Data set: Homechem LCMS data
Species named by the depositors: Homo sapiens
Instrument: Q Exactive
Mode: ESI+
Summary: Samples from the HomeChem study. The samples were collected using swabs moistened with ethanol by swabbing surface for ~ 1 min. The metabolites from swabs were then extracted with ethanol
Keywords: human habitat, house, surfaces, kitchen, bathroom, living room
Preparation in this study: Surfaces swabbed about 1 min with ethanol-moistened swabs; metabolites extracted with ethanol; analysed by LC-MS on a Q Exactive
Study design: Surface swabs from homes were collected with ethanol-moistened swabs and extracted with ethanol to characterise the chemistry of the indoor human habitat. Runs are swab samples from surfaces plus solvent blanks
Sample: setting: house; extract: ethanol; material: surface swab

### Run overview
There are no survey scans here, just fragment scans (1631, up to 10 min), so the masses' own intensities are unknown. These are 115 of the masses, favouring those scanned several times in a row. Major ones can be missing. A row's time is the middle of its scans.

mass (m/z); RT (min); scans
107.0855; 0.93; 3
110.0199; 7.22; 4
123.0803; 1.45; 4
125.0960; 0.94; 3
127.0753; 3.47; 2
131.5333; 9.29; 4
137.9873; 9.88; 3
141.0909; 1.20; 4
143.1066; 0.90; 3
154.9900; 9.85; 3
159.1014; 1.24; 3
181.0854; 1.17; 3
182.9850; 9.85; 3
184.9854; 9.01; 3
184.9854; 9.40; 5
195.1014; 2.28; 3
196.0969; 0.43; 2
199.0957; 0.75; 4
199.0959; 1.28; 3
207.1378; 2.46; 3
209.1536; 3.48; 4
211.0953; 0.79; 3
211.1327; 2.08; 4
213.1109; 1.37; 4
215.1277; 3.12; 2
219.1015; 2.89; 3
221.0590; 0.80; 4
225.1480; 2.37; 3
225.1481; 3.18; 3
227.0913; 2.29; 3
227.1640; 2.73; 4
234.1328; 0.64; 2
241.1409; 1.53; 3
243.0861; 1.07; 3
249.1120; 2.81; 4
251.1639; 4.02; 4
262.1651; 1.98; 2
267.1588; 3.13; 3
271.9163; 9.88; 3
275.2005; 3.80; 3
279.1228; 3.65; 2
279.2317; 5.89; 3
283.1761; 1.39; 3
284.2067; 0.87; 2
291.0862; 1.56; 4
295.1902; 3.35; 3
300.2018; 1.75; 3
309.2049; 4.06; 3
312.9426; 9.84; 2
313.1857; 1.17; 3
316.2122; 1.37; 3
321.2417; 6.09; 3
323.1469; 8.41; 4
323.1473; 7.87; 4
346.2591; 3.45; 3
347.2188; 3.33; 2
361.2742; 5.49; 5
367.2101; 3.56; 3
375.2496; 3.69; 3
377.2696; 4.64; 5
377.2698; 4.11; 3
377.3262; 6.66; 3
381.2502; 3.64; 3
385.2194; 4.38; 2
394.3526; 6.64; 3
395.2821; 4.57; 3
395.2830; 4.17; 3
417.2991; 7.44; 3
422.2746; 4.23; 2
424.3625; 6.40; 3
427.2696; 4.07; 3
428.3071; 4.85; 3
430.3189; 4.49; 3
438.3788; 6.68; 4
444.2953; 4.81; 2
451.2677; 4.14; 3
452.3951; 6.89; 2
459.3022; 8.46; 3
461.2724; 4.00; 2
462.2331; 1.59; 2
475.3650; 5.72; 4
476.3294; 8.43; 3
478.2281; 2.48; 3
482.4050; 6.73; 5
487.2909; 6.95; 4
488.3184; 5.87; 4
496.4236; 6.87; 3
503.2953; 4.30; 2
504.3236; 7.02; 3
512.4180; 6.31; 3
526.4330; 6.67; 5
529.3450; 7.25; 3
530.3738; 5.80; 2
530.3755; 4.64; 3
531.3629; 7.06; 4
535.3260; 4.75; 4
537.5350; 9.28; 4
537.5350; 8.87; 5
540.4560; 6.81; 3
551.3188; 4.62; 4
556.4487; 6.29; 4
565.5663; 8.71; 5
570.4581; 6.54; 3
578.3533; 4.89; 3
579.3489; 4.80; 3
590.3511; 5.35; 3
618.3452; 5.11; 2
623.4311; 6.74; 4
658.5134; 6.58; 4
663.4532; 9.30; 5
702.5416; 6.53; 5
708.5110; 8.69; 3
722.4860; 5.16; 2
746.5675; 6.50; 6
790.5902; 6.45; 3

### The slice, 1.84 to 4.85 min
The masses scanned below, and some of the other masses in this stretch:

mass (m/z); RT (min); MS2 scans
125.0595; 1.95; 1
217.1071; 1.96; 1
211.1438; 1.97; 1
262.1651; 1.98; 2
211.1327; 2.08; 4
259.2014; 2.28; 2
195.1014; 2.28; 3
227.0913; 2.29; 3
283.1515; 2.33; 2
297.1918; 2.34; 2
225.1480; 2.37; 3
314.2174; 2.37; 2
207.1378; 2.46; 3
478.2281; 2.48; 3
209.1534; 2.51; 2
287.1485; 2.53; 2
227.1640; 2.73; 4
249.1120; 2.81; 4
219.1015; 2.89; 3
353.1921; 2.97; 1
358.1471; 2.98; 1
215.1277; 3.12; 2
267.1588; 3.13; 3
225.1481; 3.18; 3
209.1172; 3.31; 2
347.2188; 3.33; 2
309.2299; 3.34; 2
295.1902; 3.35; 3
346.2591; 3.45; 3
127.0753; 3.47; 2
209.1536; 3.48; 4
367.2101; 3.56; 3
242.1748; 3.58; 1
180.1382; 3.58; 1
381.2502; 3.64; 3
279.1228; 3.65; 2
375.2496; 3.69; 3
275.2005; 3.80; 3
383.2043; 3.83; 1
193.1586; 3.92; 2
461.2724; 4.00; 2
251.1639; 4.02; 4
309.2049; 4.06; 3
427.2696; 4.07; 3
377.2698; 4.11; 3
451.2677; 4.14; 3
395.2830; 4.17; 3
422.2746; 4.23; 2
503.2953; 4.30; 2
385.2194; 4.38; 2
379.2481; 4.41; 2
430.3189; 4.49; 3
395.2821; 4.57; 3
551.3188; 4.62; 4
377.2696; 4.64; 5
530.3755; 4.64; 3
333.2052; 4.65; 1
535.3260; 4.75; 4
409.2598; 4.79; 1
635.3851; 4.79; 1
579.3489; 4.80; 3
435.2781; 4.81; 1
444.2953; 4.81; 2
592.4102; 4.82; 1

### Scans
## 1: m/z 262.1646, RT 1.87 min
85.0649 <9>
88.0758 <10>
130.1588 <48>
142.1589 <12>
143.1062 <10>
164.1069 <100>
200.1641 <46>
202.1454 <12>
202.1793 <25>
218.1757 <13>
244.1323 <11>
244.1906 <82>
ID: Tentative composition C12H24NO5+. This scan alone may not settle the call. (p = 0.81).
Peaks: 218.1757 = C11H24NO3+ loss of CO2; 200.1641 = C11H22NO2+ loss of CH2O3; 164.1069 = C10H14NO+; 143.1062 = C8H15O2+; 142.1589 = C9H20N+; 130.1588 = C8H20N+; 88.0758 = C4H10NO+; 85.0649 = C5H9O+

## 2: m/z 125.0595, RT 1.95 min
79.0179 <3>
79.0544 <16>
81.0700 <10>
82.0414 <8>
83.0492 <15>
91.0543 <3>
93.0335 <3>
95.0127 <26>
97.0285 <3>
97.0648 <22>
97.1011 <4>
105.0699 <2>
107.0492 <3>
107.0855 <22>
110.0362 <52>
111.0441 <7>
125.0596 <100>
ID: C7H9O2+; most likely C7H8O2 as [M+H]+. No structure assigned. (p = 0.95). Likely class: Phenols.
Peaks: 125.0596 = C7H9O2+ (precursor); 111.0441 = C6H7O2+ loss of CH2; 110.0362 = C6H6O2+•; 107.0492 = C7H7O+ loss of H2O; 97.0648 = C6H9O+ loss of CO; 97.0285 = C5H5O2+ loss of C2H4; 95.0127 = C5H3O2+ loss of C2H6; 93.0335 = C6H5O+ loss of CH4O; 83.0492 = C5H7O+ loss of C2H2O; 81.0700 = C6H9+ loss of CO2; 79.0544 = C6H7+ loss of CH2O2; 79.0179 = C5H3O+ loss of C2H6O
Chance of each structure for C7H8O2 [M+H]+: Guaiacol, COc1ccccc1O, p=0.12; 3-methoxyphenol, COc1cccc(O)c1, p=0.06; 4-Methoxyphenol, COc1ccc(O)cc1, p=0.06; Methylhydroquinone, Cc1cc(O)ccc1O, p=0.05; something else, p=0.71

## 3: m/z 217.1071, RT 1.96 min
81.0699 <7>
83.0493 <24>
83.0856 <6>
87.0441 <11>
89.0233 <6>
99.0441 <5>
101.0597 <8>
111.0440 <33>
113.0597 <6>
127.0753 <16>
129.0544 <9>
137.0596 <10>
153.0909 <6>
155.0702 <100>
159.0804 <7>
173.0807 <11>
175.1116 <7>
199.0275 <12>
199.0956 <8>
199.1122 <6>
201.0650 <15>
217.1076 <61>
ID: Tentative composition C10H17O5+. (p = 0.59).
Peaks: 217.1076 = C10H17O5+ (precursor); 199.0956 = C10H15O4+ loss of H2O; 173.0807 = C8H13O4+ loss of C2H4O; 155.0702 = C8H11O3+ loss of C2H6O2; 153.0909 = C9H13O2+ loss of CH2O2 + H2O; 137.0596 = C8H9O2+; 129.0544 = C6H9O3+ loss of C4H8O2; 127.0753 = C7H11O2+ loss of C3H6O3; 113.0597 = C6H9O2+; 111.0440 = C6H7O2+; 101.0597 = C5H9O2+; 99.0441 = C5H7O2+; 89.0233 = C3H5O3+; 87.0441 = C4H7O2+; 83.0856 = C6H11+; 83.0493 = C5H7O+; 81.0699 = C6H9+

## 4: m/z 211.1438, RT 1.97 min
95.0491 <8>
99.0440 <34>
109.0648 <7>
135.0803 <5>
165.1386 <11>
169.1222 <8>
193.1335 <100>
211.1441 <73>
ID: C11H19N2O2+; most likely C11H18N2O2 as [M+H]+. No structure assigned. (p = 0.99).
Peaks: 211.1441 = C11H19N2O2+ (precursor); 193.1335 = C11H17N2O+ loss of H2O; 169.1222 = C10H17O2+ loss of CH2N2; 165.1386 = C10H17N2+ loss of CH2O2; 135.0803 = C9H11O+ loss of C2H8N2O; 109.0648 = C7H9O+; 99.0440 = C5H7O2+; 95.0491 = C6H7O+
Chance of each structure for C11H18N2O2 [M+H]+: 8-(1H-imidazol-5-yl)octanoic acid, O=C(O)CCCCCCCc1cnc[nH]1, p=0.49; something else, p=0.51

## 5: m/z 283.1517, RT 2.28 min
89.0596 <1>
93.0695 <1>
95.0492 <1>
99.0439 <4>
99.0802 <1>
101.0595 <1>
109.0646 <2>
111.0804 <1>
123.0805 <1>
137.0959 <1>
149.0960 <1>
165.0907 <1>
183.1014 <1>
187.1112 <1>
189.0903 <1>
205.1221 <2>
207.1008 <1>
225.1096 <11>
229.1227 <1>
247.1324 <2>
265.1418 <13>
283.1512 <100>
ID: Tentative composition C13H24NaO5+. This scan alone may not settle the call. (p = 0.79).
Peaks: 283.1512 = C13H24NaO5+ (precursor); 265.1418 = C13H22NaO4+ loss of H2O; 225.1096 = C10H18NaO4+ loss of C3H6O; 205.1221 = C13H17O2+; 187.1112 = C13H15O+; 183.1014 = C10H15O3+; 165.0907 = C10H13O2+; 149.0960 = C10H13O+; 137.0959 = C9H13O+; 123.0805 = C8H11O+; 111.0804 = C7H11O+; 109.0646 = C7H9O+; 101.0595 = C5H9O2+; 99.0802 = C6H11O+; 99.0439 = C5H7O2+; 95.0492 = C6H7O+; 93.0695 = C7H9+; 89.0596 = C4H9O2+

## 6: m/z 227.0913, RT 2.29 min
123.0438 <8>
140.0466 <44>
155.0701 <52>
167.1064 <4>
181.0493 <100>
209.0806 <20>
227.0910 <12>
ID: Tentatively COc1cc(C(=O)CCO)cc(OC)c1O or a related isomer (C11H14O5, [M+H]+). (p = 0.50). Likely class: Organooxygen compounds.
Peaks: 227.0910 = C11H15O5+ (precursor); 209.0806 = C11H13O4+ loss of H2O; 181.0493 = C9H9O4+ loss of C2H6O; 155.0701 = C8H11O3+ loss of C3H4O2; 140.0466 = C7H8O3+•; 123.0438 = C7H7O2+
Chance of each structure for C11H14O5 [M+H]+: COc1cc(C(=O)CCO)cc(OC)c1O, p=0.40; something else, p=0.60

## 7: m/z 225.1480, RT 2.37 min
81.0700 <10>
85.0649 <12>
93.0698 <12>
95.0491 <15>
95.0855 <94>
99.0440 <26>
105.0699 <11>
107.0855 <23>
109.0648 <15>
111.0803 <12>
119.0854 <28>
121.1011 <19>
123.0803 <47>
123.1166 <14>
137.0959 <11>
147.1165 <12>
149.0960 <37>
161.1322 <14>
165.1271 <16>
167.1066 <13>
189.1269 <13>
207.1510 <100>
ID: C13H21O3+; most likely C13H20O3 as [M+H]+. No structure assigned. (p = 0.86).
Peaks: 189.1269 = C13H17O+ loss of 2 H2O; 167.1066 = C10H15O2+ loss of C3H6O; 165.1271 = C11H17O+ loss of C2H4O2; 161.1322 = C12H17+ loss of CH2O2 + H2O; 149.0960 = C10H13O+ loss of C3H8O2; 147.1165 = C11H15+ loss of C2H6O3; 137.0959 = C9H13O+ loss of C4H8O2; 123.1166 = C9H15+; 123.0803 = C8H11O+; 121.1011 = C9H13+; 119.0854 = C9H11+; 111.0803 = C7H11O+; 109.0648 = C7H9O+; 107.0855 = C8H11+; 105.0699 = C8H9+; 99.0440 = C5H7O2+; 95.0855 = C7H11+; 95.0491 = C6H7O+; 93.0698 = C7H9+; 85.0649 = C5H9O+; 81.0700 = C6H9+

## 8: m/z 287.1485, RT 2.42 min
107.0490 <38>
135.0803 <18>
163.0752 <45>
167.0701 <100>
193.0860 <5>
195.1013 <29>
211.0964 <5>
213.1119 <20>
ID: Tentatively COc1cc(CCCO)cc(OC)c1OC(CO)CO (C14H22O6, [M+H]+). (p = 0.68). Likely class: Benzene and substituted derivatives.
Peaks: 213.1119 = C11H17O4+ loss of C3H6O2; 211.0964 = C11H15O4+ loss of C3H8O2; 195.1013 = C11H15O3+ loss of C3H8O3; 193.0860 = C11H13O3+; 167.0701 = C9H11O3+; 135.0803 = C9H11O+; 107.0490 = C7H7O+
Chance of each structure for C14H22O6 [M+H]+: COc1cc(CCCO)cc(OC)c1OC(CO)CO, p=0.68; something else, p=0.32

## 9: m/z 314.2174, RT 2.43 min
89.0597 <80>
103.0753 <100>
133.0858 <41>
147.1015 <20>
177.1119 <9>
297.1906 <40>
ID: Likely hexaethylene glycol monomethyl ether, COCCOCCOCCOCCOCCOCCO (C13H28O7, [M+NH4]+). (p = 0.80). Likely class: Organooxygen compounds.
Peaks: 297.1906 = C13H29O7+ loss of NH3; 147.1015 = C7H15O3+ from *CCOCCOCCOC; 133.0858 = C6H13O3+; 103.0753 = C5H11O2+ from *CCOCCOC; 89.0597 = C4H9O2+
Chance of each structure for C13H28O7 [M+NH4]+: hexaethylene glycol monomethyl ether, COCCOCCOCCOCCOCCOCCO, p=0.80; something else, p=0.20

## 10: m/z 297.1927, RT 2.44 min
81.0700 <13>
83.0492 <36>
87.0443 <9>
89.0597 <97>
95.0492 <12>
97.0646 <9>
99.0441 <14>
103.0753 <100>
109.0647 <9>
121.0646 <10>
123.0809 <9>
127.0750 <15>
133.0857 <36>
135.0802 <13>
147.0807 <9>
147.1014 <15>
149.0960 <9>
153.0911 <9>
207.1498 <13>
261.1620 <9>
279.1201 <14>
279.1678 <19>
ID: Appears at about the same time as scan 9, and together they fit one molecule, C13H28O7, as [M+NH4]+ there and [M+H]+ here. Going by this scan only: Tentative composition C14H25N4O3+. This ion alone may not settle the call. (p = 0.61).
Peaks: 207.1498 = C12H19N2O+ loss of C2H6N2O2; 153.0911 = C9H13O2+; 149.0960 = C10H13O+; 147.1014 = C7H15O3+; 147.0807 = C10H11O+; 135.0802 = C9H11O+; 127.0750 = C7H11O2+; 123.0809 = C8H11O+; 121.0646 = C8H9O+; 109.0647 = C7H9O+; 103.0753 = C5H11O2+; 99.0441 = C5H7O2+; 97.0646 = C6H9O+; 95.0492 = C6H7O+; 87.0443 = C4H7O2+; 83.0492 = C5H7O+; 81.0700 = C6H9+

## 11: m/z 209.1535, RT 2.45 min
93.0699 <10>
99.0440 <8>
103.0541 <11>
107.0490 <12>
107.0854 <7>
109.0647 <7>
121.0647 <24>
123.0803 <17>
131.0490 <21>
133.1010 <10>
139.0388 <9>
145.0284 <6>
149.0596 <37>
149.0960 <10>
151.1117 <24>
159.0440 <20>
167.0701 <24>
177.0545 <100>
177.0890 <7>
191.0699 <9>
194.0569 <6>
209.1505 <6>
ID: The ion is C13H21O2+. Much of the strong signal is not assigned to this ion.

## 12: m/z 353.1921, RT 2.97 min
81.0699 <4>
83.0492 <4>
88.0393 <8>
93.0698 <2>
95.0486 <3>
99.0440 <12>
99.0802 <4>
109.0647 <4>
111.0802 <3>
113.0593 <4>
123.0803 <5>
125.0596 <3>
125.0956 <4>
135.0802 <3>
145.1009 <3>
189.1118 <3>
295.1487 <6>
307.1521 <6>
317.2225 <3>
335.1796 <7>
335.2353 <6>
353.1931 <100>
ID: C14H29N2O8+; most likely C14H25NO8 as [M+NH4]+. No structure assigned. This ion alone may not settle the call. (p = 0.92).
Peaks: 353.1931 = C14H29N2O8+ (precursor); 295.1487 = C11H23N2O7+ loss of C3H6O; 189.1118 = C9H17O4+; 145.1009 = C11H13+; 135.0802 = C9H11O+; 125.0596 = C7H9O2+; 123.0803 = C8H11O+; 113.0593 = C6H9O2+; 111.0802 = C7H11O+; 109.0647 = C7H9O+; 99.0802 = C6H11O+; 99.0440 = C5H7O2+; 95.0486 = C6H7O+; 93.0698 = C7H9+; 88.0393 = C3H6NO2+; 83.0492 = C5H7O+; 81.0699 = C6H9+

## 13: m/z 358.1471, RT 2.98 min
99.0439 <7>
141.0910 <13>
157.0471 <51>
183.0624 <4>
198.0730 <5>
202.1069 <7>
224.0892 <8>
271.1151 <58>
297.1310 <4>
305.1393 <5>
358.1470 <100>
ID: Appears at about the same time as scan 12, and together they fit one molecule, C14H25NO8, as [M+NH4]+ there and [M+Na]+ here. The ion is then C14H25NNaO8+.
Peaks: 358.1470 = C14H25NNaO8+ (precursor); 297.1310 = C13H22NaO6+ loss of CH3NO2; 271.1151 = C11H20NaO6+ loss of C3H5NO2; 224.0892 = C9H15NNaO4+; 202.1069 = C9H16NO4+; 198.0730 = C7H13NNaO4+; 183.0624 = C7H12NaO4+; 157.0471 = C5H10NaO4+; 141.0910 = C8H13O2+; 99.0439 = C5H7O2+

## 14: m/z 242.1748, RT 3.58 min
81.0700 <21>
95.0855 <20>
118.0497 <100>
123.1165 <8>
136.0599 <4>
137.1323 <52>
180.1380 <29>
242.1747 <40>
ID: The ion is C13H24NO3+. (p = 1.00).
Peaks: 242.1747 = C13H24NO3+ (precursor); 180.1380 = C11H18NO+ loss of C2H6O2; 137.1323 = C10H17+; 123.1165 = C9H15+; 118.0497 = C4H8NO3+; 95.0855 = C7H11+; 81.0700 = C6H9+

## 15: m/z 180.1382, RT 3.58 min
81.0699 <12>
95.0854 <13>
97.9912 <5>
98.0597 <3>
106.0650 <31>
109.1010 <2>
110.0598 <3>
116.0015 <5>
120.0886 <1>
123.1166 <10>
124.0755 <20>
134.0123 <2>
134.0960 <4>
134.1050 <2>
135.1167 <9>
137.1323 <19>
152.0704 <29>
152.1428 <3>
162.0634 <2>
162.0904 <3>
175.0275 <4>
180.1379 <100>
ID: The ion is C11H18NO+. (p = 0.99).
Peaks: 180.1379 = C11H18NO+ (precursor); 152.1428 = C10H18N+ loss of CO; 137.1323 = C10H17+ loss of HNCO; 135.1167 = C10H15+ loss of CH3NO; 134.0960 = C9H12N+ loss of C2H6O; 124.0755 = C7H10NO+ loss of C4H8; 123.1166 = C9H15+ loss of C2H3NO; 110.0598 = C6H8NO+ loss of C5H10; 109.1010 = C8H13+ loss of C3H5NO; 106.0650 = C7H8N+ loss of C4H10O; 98.0597 = C5H8NO+ loss of C6H10; 95.0854 = C7H11+ loss of C4H7NO; 81.0699 = C6H9+ loss of C5H9NO

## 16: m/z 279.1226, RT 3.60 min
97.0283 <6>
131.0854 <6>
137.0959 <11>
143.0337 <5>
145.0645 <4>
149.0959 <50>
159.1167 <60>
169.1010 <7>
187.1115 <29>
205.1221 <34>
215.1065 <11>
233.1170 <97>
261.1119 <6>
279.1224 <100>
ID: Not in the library, but it fragments like 8,9-epoxy-14-oxo-germacra-1,10E,4,5Z,7,11-trienolide (C=C1C(=O)OC2C=C(C)CCC=C(C=O)C3OC3C12) offset by +18.0106 = +H2O. That gives C15H19O5+. The scaffold is a hypothesis.
Peaks: 279.1224 = C15H19O5+ (precursor); 261.1119 = C15H17O4+ loss of H2O; 233.1170 = C14H17O3+ loss of CH2O2; 215.1065 = C14H15O2+ loss of CH2O2 + H2O; 205.1221 = C13H17O2+ loss of C2H2O3; 187.1115 = C13H15O+ loss of C2H4O4; 169.1010 = C13H13+; 159.1167 = C12H15+; 149.0959 = C10H13O+; 131.0854 = C10H11+

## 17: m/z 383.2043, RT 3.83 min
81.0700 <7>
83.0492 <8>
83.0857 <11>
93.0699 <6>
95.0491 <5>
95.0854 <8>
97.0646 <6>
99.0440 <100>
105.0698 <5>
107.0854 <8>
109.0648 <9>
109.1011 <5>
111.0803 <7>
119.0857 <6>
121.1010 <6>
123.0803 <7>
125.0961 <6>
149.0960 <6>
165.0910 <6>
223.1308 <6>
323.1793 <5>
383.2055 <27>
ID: The ion is C20H31O7+. This ion alone may not settle the call. (p = 0.92).
Peaks: 383.2055 = C20H31O7+ (precursor); 165.0910 = C10H13O2+; 149.0960 = C10H13O+; 123.0803 = C8H11O+; 121.1010 = C9H13+; 119.0857 = C9H11+; 111.0803 = C7H11O+; 109.1011 = C8H13+; 109.0648 = C7H9O+; 107.0854 = C8H11+; 105.0698 = C8H9+; 99.0440 = C5H7O2+; 97.0646 = C6H9O+; 95.0854 = C7H11+; 95.0491 = C6H7O+; 93.0699 = C7H9+; 83.0857 = C6H11+; 83.0492 = C5H7O+; 81.0700 = C6H9+

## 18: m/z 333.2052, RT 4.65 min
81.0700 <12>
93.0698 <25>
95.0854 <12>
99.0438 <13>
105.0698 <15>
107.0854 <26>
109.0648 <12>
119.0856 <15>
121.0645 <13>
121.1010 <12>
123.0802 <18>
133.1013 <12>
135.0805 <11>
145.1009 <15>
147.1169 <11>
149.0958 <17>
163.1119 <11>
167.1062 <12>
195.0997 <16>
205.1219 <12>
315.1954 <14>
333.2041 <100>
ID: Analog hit: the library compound | CC(C(=O)O)C1CCC2(C)C3C(=O)C=C4C(CCC(=O)C4(C)C)C3(C)CCC12C | [M+H]+ | delta -68.0626 | -C5H8. Ion C20H29O4+, neutral C20H28O4. The formula is firmer than the structure.
Peaks: 333.2041 = C20H29O4+ (precursor); 315.1954 = C20H27O3+ loss of H2O; 205.1219 = C13H17O2+; 167.1062 = C10H15O2+; 163.1119 = C11H15O+; 149.0958 = C10H13O+; 147.1169 = C11H15+; 145.1009 = C11H13+; 135.0805 = C9H11O+; 133.1013 = C10H13+; 123.0802 = C8H11O+; 121.1010 = C9H13+; 121.0645 = C8H9O+; 119.0856 = C9H11+; 109.0648 = C7H9O+; 107.0854 = C8H11+; 105.0698 = C8H9+; 99.0438 = C5H7O2+; 95.0854 = C7H11+; 93.0698 = C7H9+; 81.0700 = C6H9+

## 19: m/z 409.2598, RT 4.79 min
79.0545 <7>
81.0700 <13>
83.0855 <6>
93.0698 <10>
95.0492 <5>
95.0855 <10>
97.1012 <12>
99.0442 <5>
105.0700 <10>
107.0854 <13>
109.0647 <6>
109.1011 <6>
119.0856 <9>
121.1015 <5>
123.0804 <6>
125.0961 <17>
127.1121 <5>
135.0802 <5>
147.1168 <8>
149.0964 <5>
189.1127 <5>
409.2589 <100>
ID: C23H37O6+; most likely C23H36O6 as [M+H]+. No structure assigned. This scan alone may not settle the call. (p = 0.75).
Peaks: 409.2589 = C23H37O6+ (precursor); 189.1127 = C9H17O4+; 149.0964 = C10H13O+; 147.1168 = C11H15+; 135.0802 = C9H11O+; 127.1121 = C8H15O+; 123.0804 = C8H11O+; 121.1015 = C9H13+; 119.0856 = C9H11+; 109.1011 = C8H13+; 109.0647 = C7H9O+; 107.0854 = C8H11+; 105.0700 = C8H9+; 99.0442 = C5H7O2+; 97.1012 = C7H13+; 95.0855 = C7H11+; 95.0492 = C6H7O+; 93.0698 = C7H9+; 83.0855 = C6H11+; 81.0700 = C6H9+; 79.0545 = C6H7+

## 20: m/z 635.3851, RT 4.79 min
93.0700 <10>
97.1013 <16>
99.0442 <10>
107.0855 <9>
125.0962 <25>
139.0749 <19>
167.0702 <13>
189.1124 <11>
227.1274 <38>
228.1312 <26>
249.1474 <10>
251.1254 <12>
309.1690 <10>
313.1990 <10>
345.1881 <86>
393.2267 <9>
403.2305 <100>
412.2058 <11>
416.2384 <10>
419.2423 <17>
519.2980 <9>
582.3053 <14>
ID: Small ions: 107.0855 C8H11+, 99.0442 C5H7O2+, 97.1013 C7H13+, 93.0700 C7H9+.

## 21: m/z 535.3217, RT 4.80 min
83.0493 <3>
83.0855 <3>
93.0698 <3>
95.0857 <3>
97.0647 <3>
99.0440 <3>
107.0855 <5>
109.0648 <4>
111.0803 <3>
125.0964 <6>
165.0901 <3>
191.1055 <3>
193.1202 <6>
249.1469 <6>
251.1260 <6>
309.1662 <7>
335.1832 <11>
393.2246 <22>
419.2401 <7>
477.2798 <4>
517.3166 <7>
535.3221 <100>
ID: Tentative composition C28H48NaO8+. This scan alone may not settle the call. (p = 0.62).
Peaks: 535.3221 = C28H48NaO8+ (precursor); 419.2401 = C22H36NaO6+; 393.2246 = C20H34NaO6+; 335.1832 = C17H28NaO5+; 309.1662 = C15H26NaO5+; 251.1260 = C12H20NaO4+; 249.1469 = C13H22NaO3+; 193.1202 = C10H18NaO2+; 165.0901 = C10H13O2+; 111.0803 = C7H11O+; 109.0648 = C7H9O+; 107.0855 = C8H11+; 99.0440 = C5H7O2+; 97.0647 = C6H9O+; 95.0857 = C7H11+; 93.0698 = C7H9+; 83.0855 = C6H11+; 83.0493 = C5H7O+

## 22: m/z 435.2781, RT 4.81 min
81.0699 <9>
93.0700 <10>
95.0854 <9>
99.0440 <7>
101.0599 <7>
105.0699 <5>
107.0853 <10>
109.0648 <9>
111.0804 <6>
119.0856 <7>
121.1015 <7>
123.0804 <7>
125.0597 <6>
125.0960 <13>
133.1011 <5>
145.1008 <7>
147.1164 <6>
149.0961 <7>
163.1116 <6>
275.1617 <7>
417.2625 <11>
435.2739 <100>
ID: Small ions: 163.1116 C11H15O+, 149.0961 C10H13O+, 147.1164 C11H15+, 145.1008 C11H13+, 133.1011 C10H13+, 125.0597 C7H9O2+, 123.0804 C8H11O+, 121.1015 C9H13+, 119.0856 C9H11+, 111.0804 C7H11O+, 109.0648 C7H9O+, 107.0853 C8H11+, 105.0699 C8H9+, 101.0599 C5H9O2+, 99.0440 C5H7O2+, 95.0854 C7H11+, 93.0700 C7H9+, 81.0699 C6H9+.

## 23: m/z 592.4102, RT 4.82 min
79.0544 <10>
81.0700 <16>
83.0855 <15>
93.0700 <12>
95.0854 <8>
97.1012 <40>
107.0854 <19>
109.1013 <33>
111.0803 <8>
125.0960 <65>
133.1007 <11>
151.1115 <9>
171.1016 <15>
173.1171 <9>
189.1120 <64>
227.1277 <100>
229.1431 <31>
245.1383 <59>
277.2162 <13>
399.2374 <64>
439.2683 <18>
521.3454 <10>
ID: Small ions: 173.1171 C9H17O3+, 171.1016 C9H15O3+, 151.1115 C10H15O+, 133.1007 C10H13+, 111.0803 C7H11O+, 109.1013 C8H13+, 107.0854 C8H11+, 97.1012 C7H13+, 95.0854 C7H11+, 93.0700 C7H9+, 83.0855 C6H11+, 81.0700 C6H9+, 79.0544 C6H7+.

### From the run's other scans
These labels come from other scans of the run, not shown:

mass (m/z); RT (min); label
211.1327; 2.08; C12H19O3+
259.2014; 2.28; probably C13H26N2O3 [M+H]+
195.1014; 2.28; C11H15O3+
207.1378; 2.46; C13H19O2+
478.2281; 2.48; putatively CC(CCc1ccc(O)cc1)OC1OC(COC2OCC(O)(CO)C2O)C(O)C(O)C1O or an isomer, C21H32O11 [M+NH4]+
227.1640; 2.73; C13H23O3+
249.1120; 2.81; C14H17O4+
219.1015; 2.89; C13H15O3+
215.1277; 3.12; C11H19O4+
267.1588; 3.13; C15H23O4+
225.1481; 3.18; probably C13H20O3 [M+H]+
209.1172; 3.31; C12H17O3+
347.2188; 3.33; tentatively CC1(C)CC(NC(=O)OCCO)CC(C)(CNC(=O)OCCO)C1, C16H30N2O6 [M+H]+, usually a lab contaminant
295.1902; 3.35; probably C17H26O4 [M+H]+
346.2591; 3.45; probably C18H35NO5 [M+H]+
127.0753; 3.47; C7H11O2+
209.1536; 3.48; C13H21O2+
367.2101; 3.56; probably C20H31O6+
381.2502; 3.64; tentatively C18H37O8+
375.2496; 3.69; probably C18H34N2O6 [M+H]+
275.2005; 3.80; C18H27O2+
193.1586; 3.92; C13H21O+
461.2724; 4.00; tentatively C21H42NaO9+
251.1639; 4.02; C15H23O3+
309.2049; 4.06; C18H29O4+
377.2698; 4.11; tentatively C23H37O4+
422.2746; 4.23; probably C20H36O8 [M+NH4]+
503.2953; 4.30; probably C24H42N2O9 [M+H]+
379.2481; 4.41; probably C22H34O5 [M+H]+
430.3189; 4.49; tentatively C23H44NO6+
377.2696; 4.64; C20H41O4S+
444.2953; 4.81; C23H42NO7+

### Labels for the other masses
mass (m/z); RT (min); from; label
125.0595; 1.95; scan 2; probably C7H8O2 [M+H]+
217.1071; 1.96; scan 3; tentatively C10H17O5+
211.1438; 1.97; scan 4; probably C11H18N2O2 [M+H]+
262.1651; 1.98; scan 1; tentatively C12H24NO5+
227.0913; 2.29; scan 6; tentatively COc1cc(C(=O)CCO)cc(OC)c1O or an isomer, C11H14O5 [M+H]+
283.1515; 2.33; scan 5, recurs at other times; tentatively C13H24NaO5+ (perhaps background, or a peak's tail)
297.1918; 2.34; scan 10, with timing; tentatively C14H25N4O3+, though it may just be [M+H]+ of the molecule that gives 314.2174 (likely hexaethylene glycol monomethyl ether), usually a lab contaminant
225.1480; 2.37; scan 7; probably C13H20O3 [M+H]+
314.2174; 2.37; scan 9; likely hexaethylene glycol monomethyl ether, C13H28O7 [M+NH4]+, usually a lab contaminant
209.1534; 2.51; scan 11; probably C13H21O2+ (the spectrum may be mixed)
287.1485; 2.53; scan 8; tentatively COc1cc(CCCO)cc(OC)c1OC(CO)CO, C14H22O6 [M+H]+
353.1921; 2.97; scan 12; probably C14H25NO8 [M+NH4]+
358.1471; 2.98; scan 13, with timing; probably [M+Na]+ of the molecule that gives 353.1921 (C14H25NO8)
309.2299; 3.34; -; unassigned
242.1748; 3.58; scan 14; C13H24NO3+
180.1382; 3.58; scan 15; C11H18NO+
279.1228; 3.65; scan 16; C15H19O5+
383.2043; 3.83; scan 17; probably C20H31O7+
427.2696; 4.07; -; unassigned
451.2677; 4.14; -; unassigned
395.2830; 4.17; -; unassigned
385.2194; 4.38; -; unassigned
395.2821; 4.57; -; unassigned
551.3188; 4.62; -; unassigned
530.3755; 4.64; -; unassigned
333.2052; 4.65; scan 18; probably C20H28O4 [M+H]+
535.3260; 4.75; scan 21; tentatively C28H48NaO8+
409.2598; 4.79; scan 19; probably C23H36O6 [M+H]+
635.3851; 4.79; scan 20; unassigned
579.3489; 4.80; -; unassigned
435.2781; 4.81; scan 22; unassigned
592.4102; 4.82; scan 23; unassigned

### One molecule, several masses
- At 2.97 min, 2 masses probably come from one molecule, C14H25NO8: 353.1921 [M+NH4]+ and 358.1471 [M+Na]+.